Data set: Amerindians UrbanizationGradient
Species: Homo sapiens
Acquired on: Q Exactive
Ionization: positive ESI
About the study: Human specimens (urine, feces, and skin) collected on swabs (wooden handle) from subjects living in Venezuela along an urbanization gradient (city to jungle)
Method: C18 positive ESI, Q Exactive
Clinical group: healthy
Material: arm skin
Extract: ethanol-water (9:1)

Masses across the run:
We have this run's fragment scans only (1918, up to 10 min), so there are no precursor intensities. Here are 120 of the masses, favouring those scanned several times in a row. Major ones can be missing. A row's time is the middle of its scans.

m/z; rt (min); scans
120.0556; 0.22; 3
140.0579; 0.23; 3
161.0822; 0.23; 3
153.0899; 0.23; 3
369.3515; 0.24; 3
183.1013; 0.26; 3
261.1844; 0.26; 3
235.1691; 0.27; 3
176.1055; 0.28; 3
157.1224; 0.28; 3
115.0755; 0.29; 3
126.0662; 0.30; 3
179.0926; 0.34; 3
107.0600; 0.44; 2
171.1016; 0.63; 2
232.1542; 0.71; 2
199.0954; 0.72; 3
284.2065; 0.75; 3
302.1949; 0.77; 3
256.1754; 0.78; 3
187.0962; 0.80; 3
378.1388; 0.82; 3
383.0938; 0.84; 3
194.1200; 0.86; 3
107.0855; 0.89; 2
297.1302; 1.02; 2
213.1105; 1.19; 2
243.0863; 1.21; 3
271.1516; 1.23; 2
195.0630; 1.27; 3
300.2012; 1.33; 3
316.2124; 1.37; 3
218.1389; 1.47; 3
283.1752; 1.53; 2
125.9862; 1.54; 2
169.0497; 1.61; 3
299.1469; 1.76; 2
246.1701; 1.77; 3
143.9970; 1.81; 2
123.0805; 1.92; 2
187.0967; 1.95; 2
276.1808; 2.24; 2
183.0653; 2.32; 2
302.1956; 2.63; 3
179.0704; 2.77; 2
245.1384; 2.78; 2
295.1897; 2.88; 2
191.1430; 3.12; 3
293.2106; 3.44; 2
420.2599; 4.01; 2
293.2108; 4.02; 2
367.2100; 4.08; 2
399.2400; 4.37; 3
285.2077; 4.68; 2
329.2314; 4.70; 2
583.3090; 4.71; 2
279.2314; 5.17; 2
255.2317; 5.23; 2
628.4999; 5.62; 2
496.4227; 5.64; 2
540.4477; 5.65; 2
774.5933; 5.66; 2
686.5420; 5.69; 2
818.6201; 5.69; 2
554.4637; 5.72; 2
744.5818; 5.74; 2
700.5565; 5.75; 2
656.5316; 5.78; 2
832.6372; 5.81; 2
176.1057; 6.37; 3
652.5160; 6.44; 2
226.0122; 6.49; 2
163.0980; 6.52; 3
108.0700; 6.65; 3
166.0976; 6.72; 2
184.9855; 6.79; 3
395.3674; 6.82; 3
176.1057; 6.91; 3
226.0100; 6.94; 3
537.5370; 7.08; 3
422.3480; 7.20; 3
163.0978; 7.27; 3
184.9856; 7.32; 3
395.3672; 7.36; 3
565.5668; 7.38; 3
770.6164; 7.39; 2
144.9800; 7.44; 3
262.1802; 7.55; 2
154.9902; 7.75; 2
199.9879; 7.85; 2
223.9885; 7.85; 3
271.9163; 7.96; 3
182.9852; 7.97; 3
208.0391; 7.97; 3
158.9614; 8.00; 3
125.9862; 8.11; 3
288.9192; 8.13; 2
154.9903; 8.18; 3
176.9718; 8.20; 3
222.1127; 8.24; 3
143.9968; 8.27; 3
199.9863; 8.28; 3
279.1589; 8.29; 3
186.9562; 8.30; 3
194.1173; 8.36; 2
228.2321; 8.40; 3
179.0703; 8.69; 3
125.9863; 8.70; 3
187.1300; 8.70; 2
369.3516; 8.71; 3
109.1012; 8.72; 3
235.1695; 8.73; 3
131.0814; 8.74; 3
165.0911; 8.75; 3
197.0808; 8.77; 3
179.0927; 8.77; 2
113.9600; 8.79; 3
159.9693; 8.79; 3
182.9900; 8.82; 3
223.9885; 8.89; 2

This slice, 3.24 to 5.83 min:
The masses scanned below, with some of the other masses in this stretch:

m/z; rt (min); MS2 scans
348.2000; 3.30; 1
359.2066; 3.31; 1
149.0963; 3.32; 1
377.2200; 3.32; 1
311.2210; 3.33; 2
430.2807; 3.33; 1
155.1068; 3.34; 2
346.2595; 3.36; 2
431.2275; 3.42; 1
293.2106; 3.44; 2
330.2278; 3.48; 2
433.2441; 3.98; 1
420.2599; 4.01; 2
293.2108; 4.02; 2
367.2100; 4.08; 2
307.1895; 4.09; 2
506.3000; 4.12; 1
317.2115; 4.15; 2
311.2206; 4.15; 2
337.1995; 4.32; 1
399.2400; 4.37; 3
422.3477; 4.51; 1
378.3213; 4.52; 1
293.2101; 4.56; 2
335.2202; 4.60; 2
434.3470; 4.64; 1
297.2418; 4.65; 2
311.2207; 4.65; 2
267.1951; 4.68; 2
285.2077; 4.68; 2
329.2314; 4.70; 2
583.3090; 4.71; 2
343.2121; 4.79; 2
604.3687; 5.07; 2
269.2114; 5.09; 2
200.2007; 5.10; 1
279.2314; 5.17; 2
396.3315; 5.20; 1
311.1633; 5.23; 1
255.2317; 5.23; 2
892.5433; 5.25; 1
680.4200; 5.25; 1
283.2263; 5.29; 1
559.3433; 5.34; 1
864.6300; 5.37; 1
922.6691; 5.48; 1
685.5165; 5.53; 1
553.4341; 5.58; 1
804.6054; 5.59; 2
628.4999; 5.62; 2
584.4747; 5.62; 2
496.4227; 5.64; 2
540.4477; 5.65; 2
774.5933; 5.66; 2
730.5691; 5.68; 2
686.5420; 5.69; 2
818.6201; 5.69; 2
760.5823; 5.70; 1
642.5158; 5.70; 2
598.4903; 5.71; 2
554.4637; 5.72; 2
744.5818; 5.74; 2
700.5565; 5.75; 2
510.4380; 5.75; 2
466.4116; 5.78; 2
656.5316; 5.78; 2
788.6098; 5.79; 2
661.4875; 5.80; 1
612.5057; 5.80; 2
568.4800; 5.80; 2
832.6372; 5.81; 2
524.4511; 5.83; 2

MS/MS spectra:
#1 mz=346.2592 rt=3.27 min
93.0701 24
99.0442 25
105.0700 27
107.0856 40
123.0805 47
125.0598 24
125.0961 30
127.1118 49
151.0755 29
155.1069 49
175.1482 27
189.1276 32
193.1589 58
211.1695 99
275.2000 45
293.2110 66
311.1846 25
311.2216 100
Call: Likely formula C18H32O5 ([M+NH4]+, ion C18H36NO5+).
Annotated peaks: 93.0701 = C7H9+ | 99.0442 = C5H7O2+ | 105.0700 = C8H9+ | 107.0856 = C8H11+ | 125.0598 = C7H9O2+ | 127.1118 = C8H15O+ | 151.0755 = C9H11O2+ | 155.1069 = C9H15O2+ | 175.1482 = C13H19+ | 189.1276 = C13H17O+ | 211.1695 = C13H23O2+ | 275.2000 = C18H27O2+ | 293.2110 = C18H29O3+ (loss of 2 H2O + NH3) | 311.2216 = C18H31O4+ (loss of H2O + NH3)

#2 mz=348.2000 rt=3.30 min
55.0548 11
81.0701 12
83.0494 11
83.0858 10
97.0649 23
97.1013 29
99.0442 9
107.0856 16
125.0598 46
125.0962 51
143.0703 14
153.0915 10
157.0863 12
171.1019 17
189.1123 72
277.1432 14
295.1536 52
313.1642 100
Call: Tentative composition C16H30NO7+.
Annotated peaks: 55.0548 = C4H7+ | 81.0701 = C6H9+ | 83.0494 = C5H7O+ | 83.0858 = C6H11+ | 97.0649 = C6H9O+ | 97.1013 = C7H13+ | 99.0442 = C5H7O2+ | 107.0856 = C8H11+ | 125.0598 = C7H9O2+ | 143.0703 = C7H11O3+ | 153.0915 = C9H13O2+ | 157.0863 = C8H13O3+ | 171.1019 = C9H15O3+ | 189.1123 = C9H17O4+ | 277.1432 = C16H21O4+ | 295.1536 = C16H23O5+ (loss of 2 H2O + NH3) | 313.1642 = C16H25O6+ (loss of H2O + NH3)

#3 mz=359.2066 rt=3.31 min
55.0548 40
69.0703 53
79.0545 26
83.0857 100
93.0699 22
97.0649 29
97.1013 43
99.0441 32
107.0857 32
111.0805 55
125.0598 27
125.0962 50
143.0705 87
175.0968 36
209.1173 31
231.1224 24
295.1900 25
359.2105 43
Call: The ion is C18H31O7+. A better scan would help confirm this.
Annotated peaks: 55.0548 = C4H7+ | 69.0703 = C5H9+ | 79.0545 = C6H7+ | 83.0857 = C6H11+ | 93.0699 = C7H9+ | 97.0649 = C6H9O+ | 97.1013 = C7H13+ | 99.0441 = C5H7O2+ | 107.0857 = C8H11+ | 111.0805 = C7H11O+ | 125.0598 = C7H9O2+ | 143.0705 = C7H11O3+ | 175.0968 = C8H15O4+ | 209.1173 = C12H17O3+ | 231.1224 = C11H19O5+ | 295.1900 = C17H27O4+ (loss of CH2O2 + H2O) | 359.2105 = C18H31O7+ precursor

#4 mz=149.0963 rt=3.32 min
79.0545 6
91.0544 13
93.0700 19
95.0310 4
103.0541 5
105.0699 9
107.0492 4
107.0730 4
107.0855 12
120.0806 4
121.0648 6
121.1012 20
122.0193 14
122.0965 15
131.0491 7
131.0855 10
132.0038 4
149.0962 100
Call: Precursor loses H2O to 131.0855, C2H4 to 121.0648, C2H2O to 107.0855, C2H6O to 103.0541. By mass alone: 131.0855 C10H11+, 120.0806 C8H10N+, 107.0855 C8H11+, 107.0492 C7H7O+, 105.0699 C8H9+, 103.0541 C8H7+, 93.0700 C7H9+, 91.0544 C7H7+, 79.0545 C6H7+. Commonly read as 120.0806 (phenylalanine immonium), 91.0544 (benzyl or tropylium), though other structures fit.

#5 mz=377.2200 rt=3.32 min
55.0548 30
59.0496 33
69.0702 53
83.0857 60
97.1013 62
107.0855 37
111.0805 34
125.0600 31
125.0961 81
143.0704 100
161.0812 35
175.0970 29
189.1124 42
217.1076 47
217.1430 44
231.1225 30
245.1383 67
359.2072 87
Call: Ranked ion formulas (unconfirmed): C19H29N4O4+, score 0.10. By mass alone: 143.0704 C7H11O3+, 125.0600 C7H9O2+, 107.0855 C8H11+, 97.1013 C7H13+, 83.0857 C6H11+, 69.0702 C5H9+, 59.0496 C3H7O+, 55.0548 C4H7+.

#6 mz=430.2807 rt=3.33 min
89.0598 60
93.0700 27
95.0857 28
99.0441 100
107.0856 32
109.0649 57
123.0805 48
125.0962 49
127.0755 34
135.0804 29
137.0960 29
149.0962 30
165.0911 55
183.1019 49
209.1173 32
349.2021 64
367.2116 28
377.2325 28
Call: Likely formula C22H36O7 ([M+NH4]+, ion C22H40NO7+). A better scan would help confirm this.
Annotated peaks: 89.0598 = C4H9O2+ | 93.0700 = C7H9+ | 95.0857 = C7H11+ | 99.0441 = C5H7O2+ | 107.0856 = C8H11+ | 109.0649 = C7H9O+ | 127.0755 = C7H11O2+ | 135.0804 = C9H11O+ | 137.0960 = C9H13O+ | 149.0962 = C10H13O+ | 165.0911 = C10H13O2+ | 183.1019 = C10H15O3+ | 209.1173 = C12H17O3+ | 349.2021 = C20H29O5+ | 367.2116 = C20H31O6+ | 377.2325 = C22H33O5+ (loss of 2 H2O + NH3)

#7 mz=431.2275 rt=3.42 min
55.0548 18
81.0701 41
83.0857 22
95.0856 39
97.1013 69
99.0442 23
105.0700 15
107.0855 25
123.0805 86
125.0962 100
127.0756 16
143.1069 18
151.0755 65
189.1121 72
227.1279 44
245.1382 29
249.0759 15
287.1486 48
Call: The ion is C21H35O9+.
Annotated peaks: 55.0548 = C4H7+ | 81.0701 = C6H9+ | 83.0857 = C6H11+ | 95.0856 = C7H11+ | 97.1013 = C7H13+ | 99.0442 = C5H7O2+ | 105.0700 = C8H9+ | 107.0855 = C8H11+ | 127.0756 = C7H11O2+ | 143.1069 = C8H15O2+ | 151.0755 = C9H11O2+ | 189.1121 = C9H17O4+ | 227.1279 = C12H19O4+ | 245.1382 = C12H21O5+ | 287.1486 = C14H23O6+

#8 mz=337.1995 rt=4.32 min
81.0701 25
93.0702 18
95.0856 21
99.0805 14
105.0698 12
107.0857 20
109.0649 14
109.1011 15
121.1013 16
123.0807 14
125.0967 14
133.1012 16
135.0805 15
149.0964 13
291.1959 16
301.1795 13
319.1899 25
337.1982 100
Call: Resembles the [M+H-2H2O]+ spectrum of FA 18:2;O3 (m/z 293.2111); the precursor differs by +CO2. That gives C19H29O5+. Treat the relationship as a lead only.
Annotated peaks: 81.0701 = C6H9+ | 93.0702 = C7H9+ | 95.0856 = C7H11+ | 105.0698 = C8H9+ | 107.0857 = C8H11+ | 109.0649 = C7H9O+ | 109.1011 = C8H13+ | 133.1012 = C10H13+ | 135.0805 = C9H11O+ | 149.0964 = C10H13O+ | 291.1959 = C18H27O3+ (loss of CH2O2) | 301.1795 = C19H25O3+ (loss of 2 H2O) | 319.1899 = C19H27O4+ (loss of H2O) | 337.1982 = C19H29O5+ precursor

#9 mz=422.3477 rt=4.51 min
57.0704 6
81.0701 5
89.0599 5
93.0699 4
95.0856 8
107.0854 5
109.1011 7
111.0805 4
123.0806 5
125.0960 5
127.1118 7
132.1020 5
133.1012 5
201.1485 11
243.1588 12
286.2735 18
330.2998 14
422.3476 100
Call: Likely formula C22H48NO6 ([M]+, ion C22H48NO6+).
Structure candidates for C22H48NO6 [M]+, most likely first: CCCCCCCCCCCC[N+](CCOCCO)(CC(O)CO)CC(O)CO (in silico): 11% | not listed: 89%
Annotated peaks: 57.0704 = C4H9+ | 81.0701 = C6H9+ | 93.0699 = C7H9+ | 95.0856 = C7H11+ | 107.0854 = C8H11+ | 109.1011 = C8H13+ | 111.0805 = C7H11O+ | 127.1118 = C8H15O+ | 132.1020 = C6H14NO2+ | 133.1012 = C10H13+ | 201.1485 = C11H21O3+ | 286.2735 = C17H36NO2+ | 330.2998 = C19H40NO3+ (loss of C3H8O3) | 422.3476 = C22H48NO6+ precursor

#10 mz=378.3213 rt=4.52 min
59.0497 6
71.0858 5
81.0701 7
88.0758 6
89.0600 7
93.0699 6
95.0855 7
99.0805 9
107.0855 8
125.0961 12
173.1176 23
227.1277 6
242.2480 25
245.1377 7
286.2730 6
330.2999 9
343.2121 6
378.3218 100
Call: Tentative composition C20H44NO5+.
Annotated peaks: 59.0497 = C3H7O+ | 71.0858 = C5H11+ | 81.0701 = C6H9+ | 88.0758 = C4H10NO+ | 93.0699 = C7H9+ | 95.0855 = C7H11+ | 99.0805 = C6H11O+ | 107.0855 = C8H11+ | 173.1176 = C9H17O3+ | 242.2480 = C15H32NO+ | 286.2730 = C17H36NO2+ (loss of C3H8O3) | 330.2999 = C19H40NO3+ (loss of CH4O2) | 378.3218 = C20H44NO5+ precursor

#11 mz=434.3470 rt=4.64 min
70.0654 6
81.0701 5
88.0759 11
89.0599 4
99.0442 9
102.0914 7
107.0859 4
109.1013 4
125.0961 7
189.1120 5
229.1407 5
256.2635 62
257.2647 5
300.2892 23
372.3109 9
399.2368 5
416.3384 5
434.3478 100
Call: C23H48NO6+ fits the precursor's mass; [M+H]+ of C23H47NO6. Structure not assigned.
Annotated peaks: 70.0654 = C4H8N+ | 81.0701 = C6H9+ | 88.0759 = C4H10NO+ | 99.0442 = C5H7O2+ | 102.0914 = C5H12NO+ | 107.0859 = C8H11+ | 109.1013 = C8H13+ | 189.1120 = C9H17O4+ | 256.2635 = C16H34NO+ | 300.2892 = C18H38NO2+ | 372.3109 = C21H42NO4+ (loss of C2H6O2) | 416.3384 = C23H46NO5+ (loss of H2O) | 434.3478 = C23H48NO6+ precursor

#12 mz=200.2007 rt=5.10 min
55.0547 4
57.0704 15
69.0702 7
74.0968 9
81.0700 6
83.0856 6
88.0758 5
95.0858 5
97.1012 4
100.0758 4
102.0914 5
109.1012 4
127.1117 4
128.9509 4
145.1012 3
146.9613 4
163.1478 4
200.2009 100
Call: The ion is C12H26NO+.
Annotated peaks: 55.0547 = C4H7+ | 57.0704 = C4H9+ | 69.0702 = C5H9+ | 81.0700 = C6H9+ | 83.0856 = C6H11+ | 95.0858 = C7H11+ | 97.1012 = C7H13+ | 109.1012 = C8H13+ | 127.1117 = C8H15O+ (loss of C4H11N) | 200.2009 = C12H26NO+ precursor

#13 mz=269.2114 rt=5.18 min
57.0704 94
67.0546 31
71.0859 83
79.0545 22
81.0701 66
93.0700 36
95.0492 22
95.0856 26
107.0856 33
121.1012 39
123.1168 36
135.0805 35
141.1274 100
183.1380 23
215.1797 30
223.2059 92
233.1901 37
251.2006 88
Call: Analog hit: 8-hydroxy-8-(3-octyloxiran-2-yl)octanoic acid | CCCCCCCCC1OC1C(O)CCCCCCC(=O)O | [M+H-H2O]+ | delta -28.0313 | -C2H4. That gives C16H29O3+. The formula is firmer than the structure.
Annotated peaks: 57.0704 = C4H9+ | 67.0546 = C5H7+ | 71.0859 = C5H11+ | 79.0545 = C6H7+ | 81.0701 = C6H9+ | 93.0700 = C7H9+ | 95.0492 = C6H7O+ | 95.0856 = C7H11+ | 107.0856 = C8H11+ | 123.1168 = C9H15+ | 135.0805 = C9H11O+ | 141.1274 = C9H17O+ | 183.1380 = C11H19O2+ (loss of C5H10O) | 215.1797 = C16H23+ (loss of 3 H2O) | 223.2059 = C15H27O+ (loss of CH2O2) | 233.1901 = C16H25O+ (loss of 2 H2O) | 251.2006 = C16H27O2+ (loss of H2O)

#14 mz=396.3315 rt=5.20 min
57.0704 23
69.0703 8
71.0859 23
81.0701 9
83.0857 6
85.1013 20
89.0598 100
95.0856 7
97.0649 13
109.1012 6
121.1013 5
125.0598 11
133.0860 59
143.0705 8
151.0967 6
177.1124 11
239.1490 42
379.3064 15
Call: Likely formula C20H42O6 ([M+NH4]+, ion C20H46NO6+). Class: Organooxygen compounds.
Structure candidates for C20H42O6 [M+NH4]+, most likely first: 2-[2-[2-[2-(2-decoxyethoxy)ethoxy]ethoxy]ethoxy]ethanol, CCCCCCCCCCOCCOCCOCCOCCOCCO: 52% | CCCCC(C)CCCCOCCOCCOCCOCCOCCO: 6% | CCCCCCC(C)CCOCCOCCOCCOCCOCCO: 5% | CC(C)CCCCCCCOCCOCCOCCOCCOCCO: 4% | CCCCCC(C)CCCOCCOCCOCCOCCOCCO: 4% | not listed: 29%
Annotated peaks: 57.0704 = C4H9+ | 69.0703 = C5H9+ | 71.0859 = C5H11+ | 81.0701 = C6H9+ | 83.0857 = C6H11+ | 85.1013 = C6H13+ | 89.0598 = C4H9O2+ | 95.0856 = C7H11+ | 97.0649 = C6H9O+ | 109.1012 = C8H13+ | 125.0598 = C7H9O2+ | 133.0860 = C6H13O3+ | 143.0705 = C7H11O3+ | 151.0967 = C6H15O4+ | 177.1124 = C8H17O4+ | 239.1490 = C10H23O6+ | 379.3064 = C20H43O6+ (loss of NH3)

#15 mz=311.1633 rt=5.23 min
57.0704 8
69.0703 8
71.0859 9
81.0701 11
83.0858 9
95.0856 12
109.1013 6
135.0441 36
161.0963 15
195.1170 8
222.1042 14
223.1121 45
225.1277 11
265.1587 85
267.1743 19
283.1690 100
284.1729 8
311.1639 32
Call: The ion is C20H23O3+.
Annotated peaks: 57.0704 = C4H9+ | 69.0703 = C5H9+ | 71.0859 = C5H11+ | 81.0701 = C6H9+ | 83.0858 = C6H11+ | 95.0856 = C7H11+ | 109.1013 = C8H13+ | 135.0441 = C8H7O2+ | 161.0963 = C11H13O+ | 195.1170 = C15H15+ | 222.1042 = C16H14O+• | 223.1121 = C16H15O+ (loss of C4H8O2) | 225.1277 = C16H17O+ (loss of C4H6O2) | 265.1587 = C19H21O+ (loss of CH2O2) | 267.1743 = C19H23O+ (loss of CO2) | 283.1690 = C19H23O2+ (loss of CO) | 311.1639 = C20H23O3+ precursor

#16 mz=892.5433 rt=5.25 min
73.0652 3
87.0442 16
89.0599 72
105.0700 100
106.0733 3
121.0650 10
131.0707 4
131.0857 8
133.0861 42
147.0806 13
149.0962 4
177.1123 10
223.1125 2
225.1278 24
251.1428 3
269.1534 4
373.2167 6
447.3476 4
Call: Likely formula C48H74O14 ([M+NH4]+, ion C48H78NO14+).
Annotated peaks: 87.0442 = C4H7O2+ | 105.0700 = C8H9+ | 121.0650 = C8H9O+ | 131.0857 = C10H11+ | 147.0806 = C10H11O+ | 225.1278 = C16H17O+ | 373.2167 = C26H29O2+ | 447.3476 = C28H47O4+

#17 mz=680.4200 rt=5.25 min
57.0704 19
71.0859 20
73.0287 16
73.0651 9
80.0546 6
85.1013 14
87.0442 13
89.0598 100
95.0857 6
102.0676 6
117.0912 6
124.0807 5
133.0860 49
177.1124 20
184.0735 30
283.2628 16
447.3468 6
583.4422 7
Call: Ranked ion formulas (unconfirmed): C37H62NO8S+, score 0.58. If right, neutral C37H61NO8S, [M+H]+. Under C37H62NO8S+: fragment formulas: 447.3468 C28H47O4+, 283.2628 C18H35O2+, 117.0912 C6H13O2+, 95.0857 C7H11+, 87.0442 C4H7O2+, 85.1013 C6H13+, 73.0651 C4H9O+, 73.0287 C3H5O2+, 71.0859 C5H11+, 57.0704 C4H9+.

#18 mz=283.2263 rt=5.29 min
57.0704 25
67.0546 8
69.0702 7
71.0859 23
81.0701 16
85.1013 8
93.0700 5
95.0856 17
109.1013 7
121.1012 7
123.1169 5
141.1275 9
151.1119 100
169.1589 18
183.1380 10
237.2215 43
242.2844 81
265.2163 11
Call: The ion is C17H31O3+.
Annotated peaks: 57.0704 = C4H9+ | 67.0546 = C5H7+ | 69.0702 = C5H9+ | 71.0859 = C5H11+ | 81.0701 = C6H9+ | 85.1013 = C6H13+ | 93.0700 = C7H9+ | 95.0856 = C7H11+ | 109.1013 = C8H13+ | 123.1169 = C9H15+ | 141.1275 = C9H17O+ | 151.1119 = C10H15O+ | 169.1589 = C11H21O+ | 183.1380 = C11H19O2+ | 237.2215 = C16H29O+ (loss of CH2O2) | 265.2163 = C17H29O2+ (loss of H2O)

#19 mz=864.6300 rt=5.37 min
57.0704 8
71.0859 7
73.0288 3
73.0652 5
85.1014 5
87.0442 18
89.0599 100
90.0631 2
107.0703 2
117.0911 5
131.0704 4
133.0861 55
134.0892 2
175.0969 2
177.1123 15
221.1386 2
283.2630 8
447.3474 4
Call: Likely formula C42H86O16 ([M+NH4]+, ion C42H90NO16+).
Annotated peaks: 57.0704 = C4H9+ | 71.0859 = C5H11+ | 73.0652 = C4H9O+ | 85.1014 = C6H13+ | 87.0442 = C4H7O2+ | 89.0599 = C4H9O2+ | 117.0911 = C6H13O2+ | 131.0704 = C6H11O3+ | 133.0861 = C6H13O3+ | 177.1123 = C8H17O4+ | 283.2630 = C18H35O2+

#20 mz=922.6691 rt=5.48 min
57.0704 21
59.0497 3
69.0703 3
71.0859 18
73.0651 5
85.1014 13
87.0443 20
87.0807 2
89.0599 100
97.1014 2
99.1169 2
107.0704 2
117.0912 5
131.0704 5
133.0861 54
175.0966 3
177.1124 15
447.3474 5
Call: Likely formula C45H92O17 ([M+NH4]+, ion C45H96NO17+). Class: Organooxygen compounds.
Structure candidates for C45H92O17 [M+NH4]+, most likely first: CCCCCCCCCCCCCOCCOCCOCCOCCOCCOCCOCCOCCOCCOCCOCCOCCOCCOCCOCCOCCO: 41% | CC(C)CCCCCCCCCCOCCOCCOCCOCCOCCOCCOCCOCCOCCOCCOCCOCCOCCOCCOCCOCCO: 3% | not listed: 56%
Annotated peaks: 57.0704 = C4H9+ | 71.0859 = C5H11+ | 73.0651 = C4H9O+ | 85.1014 = C6H13+ | 87.0443 = C4H7O2+ | 89.0599 = C4H9O2+ | 117.0912 = C6H13O2+ | 131.0704 = C6H11O3+ | 133.0861 = C6H13O3+ | 177.1124 = C8H17O4+ | 447.3474 = C28H47O4+

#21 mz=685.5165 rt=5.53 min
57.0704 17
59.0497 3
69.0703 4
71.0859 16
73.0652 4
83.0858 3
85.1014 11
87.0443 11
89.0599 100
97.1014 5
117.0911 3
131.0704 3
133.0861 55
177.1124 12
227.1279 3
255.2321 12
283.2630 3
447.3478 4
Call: By mass alone: 133.0861 C6H13O3+, 97.1014 C7H13+, 89.0599 C4H9O2+, 87.0443 C4H7O2+, 85.1014 C6H13+, 71.0859 C5H11+, 57.0704 C4H9+. Commonly read as 133.0861 (polyethylene glycol unit), 89.0599 (polyethylene glycol unit), though other structures fit.

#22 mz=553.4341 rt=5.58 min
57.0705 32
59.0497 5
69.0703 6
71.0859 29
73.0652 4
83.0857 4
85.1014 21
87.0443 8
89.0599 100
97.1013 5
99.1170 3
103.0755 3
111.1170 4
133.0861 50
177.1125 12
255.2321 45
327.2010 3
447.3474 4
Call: Likely formula C29H60O9 ([M+H]+, ion C29H61O9+). Class: Organooxygen compounds.
Structure candidates for C29H60O9 [M+H]+, most likely first: CCCCCCCCCCCCCOCCOCCOCCOCCOCCOCCOCCOCCO: 27% | CCCCCCC(C)CCCCCOCCOCCOCCOCCOCCOCCOCCOCCO (in silico): 3% | not listed: 70%
Annotated peaks: 57.0705 = C4H9+ | 59.0497 = C3H7O+ | 69.0703 = C5H9+ | 71.0859 = C5H11+ | 85.1014 = C6H13+ | 87.0443 = C4H7O2+ | 89.0599 = C4H9O2+ | 97.1013 = C7H13+ | 111.1170 = C8H15+ | 133.0861 = C6H13O3+ | 177.1125 = C8H17O4+ | 255.2321 = C16H31O2+

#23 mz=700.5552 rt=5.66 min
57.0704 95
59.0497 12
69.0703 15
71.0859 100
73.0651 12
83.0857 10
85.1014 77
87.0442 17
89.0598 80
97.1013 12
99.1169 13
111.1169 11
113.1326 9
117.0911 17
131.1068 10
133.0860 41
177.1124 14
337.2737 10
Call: Likely formula C36H74O11 ([M+NH4]+, ion C36H78NO11+). Class: Organooxygen compounds.
Structure candidates for C36H74O11 [M+NH4]+, most likely first: CCCCCCCCCCCCCOCCOCCOCCOCCOCCOCCOCCOCCOCCOCCOC(C)C: 11% | CCCCCCCCCCCCCOCC(C)OCC(C)OCC(C)OCCOCCOCCOCCOCCOCCOCCO: 8% | CCCCCCCCCCCCCCCCOCCOCCOCCOCCOCCOCCOCCOCCOCCOCCO: 5% | not listed: 76%
Annotated peaks: 57.0704 = C4H9+ | 59.0497 = C3H7O+ | 69.0703 = C5H9+ | 71.0859 = C5H11+ | 73.0651 = C4H9O+ | 83.0857 = C6H11+ | 85.1014 = C6H13+ | 87.0442 = C4H7O2+ | 89.0598 = C4H9O2+ | 97.1013 = C7H13+ | 99.1169 = C7H15+ | 111.1169 = C8H15+ | 113.1326 = C8H17+ | 117.0911 = C6H13O2+ | 131.1068 = C7H15O2+ | 133.0860 = C6H13O3+ | 177.1124 = C8H17O4+ | 337.2737 = C21H37O3+

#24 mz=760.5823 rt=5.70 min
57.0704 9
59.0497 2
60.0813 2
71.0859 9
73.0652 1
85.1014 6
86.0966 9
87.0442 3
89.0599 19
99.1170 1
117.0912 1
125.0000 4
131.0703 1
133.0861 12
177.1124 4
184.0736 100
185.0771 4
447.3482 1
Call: Fragments are those of a phosphatidylcholine. Mass fits PC 34:1, C42H82NO8P, as [M+H]+.
Annotated peaks: 57.0704 = C4H9+ | 71.0859 = C5H11+ | 85.1014 = C6H13+ | 86.0966 = C5H12N+ | 184.0736 = C5H15NO4P+

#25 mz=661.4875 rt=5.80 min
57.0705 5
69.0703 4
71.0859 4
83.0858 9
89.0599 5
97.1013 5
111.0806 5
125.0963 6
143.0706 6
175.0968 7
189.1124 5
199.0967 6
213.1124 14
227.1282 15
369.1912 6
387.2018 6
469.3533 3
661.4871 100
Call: Likely formula C34H70O10 ([M+Na]+, ion C34H70NaO10+). This ion alone may not settle the call.
Annotated peaks: 57.0705 = C4H9+ | 69.0703 = C5H9+ | 71.0859 = C5H11+ | 83.0858 = C6H11+ | 97.1013 = C7H13+ | 111.0806 = C7H11O+ | 143.0706 = C7H11O3+ | 175.0968 = C8H15O4+ | 189.1124 = C9H17O4+ | 199.0967 = C10H15O4+ | 213.1124 = C11H17O4+ | 227.1282 = C12H19O4+ | 661.4871 = C34H70NaO10+ precursor

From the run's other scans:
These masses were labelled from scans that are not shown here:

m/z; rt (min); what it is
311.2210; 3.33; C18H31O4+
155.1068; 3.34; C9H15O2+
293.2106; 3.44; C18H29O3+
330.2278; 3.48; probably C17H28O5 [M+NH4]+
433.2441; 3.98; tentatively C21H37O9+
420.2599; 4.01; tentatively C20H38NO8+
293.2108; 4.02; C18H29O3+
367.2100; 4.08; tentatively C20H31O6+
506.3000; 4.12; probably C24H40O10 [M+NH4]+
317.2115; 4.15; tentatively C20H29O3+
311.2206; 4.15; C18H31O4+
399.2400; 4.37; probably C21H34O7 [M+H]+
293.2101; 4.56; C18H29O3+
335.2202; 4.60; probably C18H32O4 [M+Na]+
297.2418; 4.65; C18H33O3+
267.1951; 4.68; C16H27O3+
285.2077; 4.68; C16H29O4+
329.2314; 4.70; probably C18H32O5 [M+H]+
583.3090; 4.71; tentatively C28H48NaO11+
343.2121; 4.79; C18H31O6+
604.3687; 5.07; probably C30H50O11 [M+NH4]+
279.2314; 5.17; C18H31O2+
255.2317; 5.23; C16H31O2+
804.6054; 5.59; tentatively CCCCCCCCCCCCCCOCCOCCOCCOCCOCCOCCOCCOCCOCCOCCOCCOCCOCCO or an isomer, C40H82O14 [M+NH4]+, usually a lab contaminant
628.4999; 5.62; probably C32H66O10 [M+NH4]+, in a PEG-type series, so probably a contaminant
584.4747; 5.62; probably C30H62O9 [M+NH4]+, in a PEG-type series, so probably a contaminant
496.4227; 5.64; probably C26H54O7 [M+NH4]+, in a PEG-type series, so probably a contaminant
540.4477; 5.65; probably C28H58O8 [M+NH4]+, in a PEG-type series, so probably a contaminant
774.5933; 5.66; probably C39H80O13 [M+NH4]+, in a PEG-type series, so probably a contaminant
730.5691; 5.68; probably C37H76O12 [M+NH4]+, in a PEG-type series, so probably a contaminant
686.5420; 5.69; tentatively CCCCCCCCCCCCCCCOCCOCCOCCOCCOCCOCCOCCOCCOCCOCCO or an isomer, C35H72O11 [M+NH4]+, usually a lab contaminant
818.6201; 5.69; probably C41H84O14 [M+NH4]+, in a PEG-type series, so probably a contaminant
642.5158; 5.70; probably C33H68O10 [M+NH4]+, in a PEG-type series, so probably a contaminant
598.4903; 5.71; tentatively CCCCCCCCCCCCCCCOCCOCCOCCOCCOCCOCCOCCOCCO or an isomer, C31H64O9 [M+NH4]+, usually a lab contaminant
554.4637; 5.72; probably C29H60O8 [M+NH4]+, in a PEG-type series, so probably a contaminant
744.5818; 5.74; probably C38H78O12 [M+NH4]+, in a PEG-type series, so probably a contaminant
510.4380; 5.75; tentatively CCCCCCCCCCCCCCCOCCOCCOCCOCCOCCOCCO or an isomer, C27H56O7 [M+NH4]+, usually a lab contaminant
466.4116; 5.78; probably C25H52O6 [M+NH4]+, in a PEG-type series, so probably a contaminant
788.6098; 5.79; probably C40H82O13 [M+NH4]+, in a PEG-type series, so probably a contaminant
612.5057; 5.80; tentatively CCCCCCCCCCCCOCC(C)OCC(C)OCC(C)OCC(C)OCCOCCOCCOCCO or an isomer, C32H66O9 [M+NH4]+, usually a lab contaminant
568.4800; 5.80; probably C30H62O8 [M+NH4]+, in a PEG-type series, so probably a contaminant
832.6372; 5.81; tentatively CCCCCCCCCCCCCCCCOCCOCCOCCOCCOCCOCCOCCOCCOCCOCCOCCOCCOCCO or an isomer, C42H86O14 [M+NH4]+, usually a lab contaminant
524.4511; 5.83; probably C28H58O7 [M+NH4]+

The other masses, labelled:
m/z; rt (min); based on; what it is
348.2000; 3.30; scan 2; tentatively C16H30NO7+
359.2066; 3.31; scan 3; probably C18H31O7+
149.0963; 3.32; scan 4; unassigned
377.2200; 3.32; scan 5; unassigned
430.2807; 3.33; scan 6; probably C22H36O7 [M+NH4]+
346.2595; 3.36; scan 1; probably C18H32O5 [M+NH4]+
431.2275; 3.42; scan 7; C21H35O9+
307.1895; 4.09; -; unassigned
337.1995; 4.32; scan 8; C19H29O5+
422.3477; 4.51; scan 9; probably C22H48NO6 [M]+
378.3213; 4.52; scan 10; tentatively C20H44NO5+
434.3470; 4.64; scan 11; probably C23H47NO6 [M+H]+
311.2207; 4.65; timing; probably [M+H-H2O]+ of the molecule that gives 329.2314 (C18H32O5)
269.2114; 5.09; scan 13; C16H29O3+
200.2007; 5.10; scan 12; C12H26NO+
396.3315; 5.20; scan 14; probably C20H42O6 [M+NH4]+
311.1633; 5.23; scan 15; C20H23O3+
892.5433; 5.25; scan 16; probably C48H74O14 [M+NH4]+
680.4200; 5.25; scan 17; unassigned
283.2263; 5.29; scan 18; C17H31O3+
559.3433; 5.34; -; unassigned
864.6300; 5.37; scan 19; probably C42H86O16 [M+NH4]+
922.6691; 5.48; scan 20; probably C45H92O17 [M+NH4]+
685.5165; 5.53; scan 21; unassigned
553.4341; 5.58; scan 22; probably C29H60O9 [M+H]+
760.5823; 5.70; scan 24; PC 34:1, C42H82NO8P [M+H]+, though it lies in a PEG-type series
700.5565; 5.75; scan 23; probably C36H74O11 [M+NH4]+, in a PEG-type series, so probably a contaminant
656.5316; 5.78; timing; probably [M+NH4]+ of the molecule that gives 661.4875 (C34H70O10)
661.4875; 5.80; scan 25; probably C34H70O10 [M+Na]+

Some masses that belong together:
- At 4.70 min, 2 masses probably come from one molecule, C18H32O5: 329.2314 [M+H]+ and 311.2207 [M+H-H2O]+.
- At 5.80 min, 2 masses probably come from one molecule, C34H70O10: 661.4875 [M+Na]+ and 656.5316 [M+NH4]+.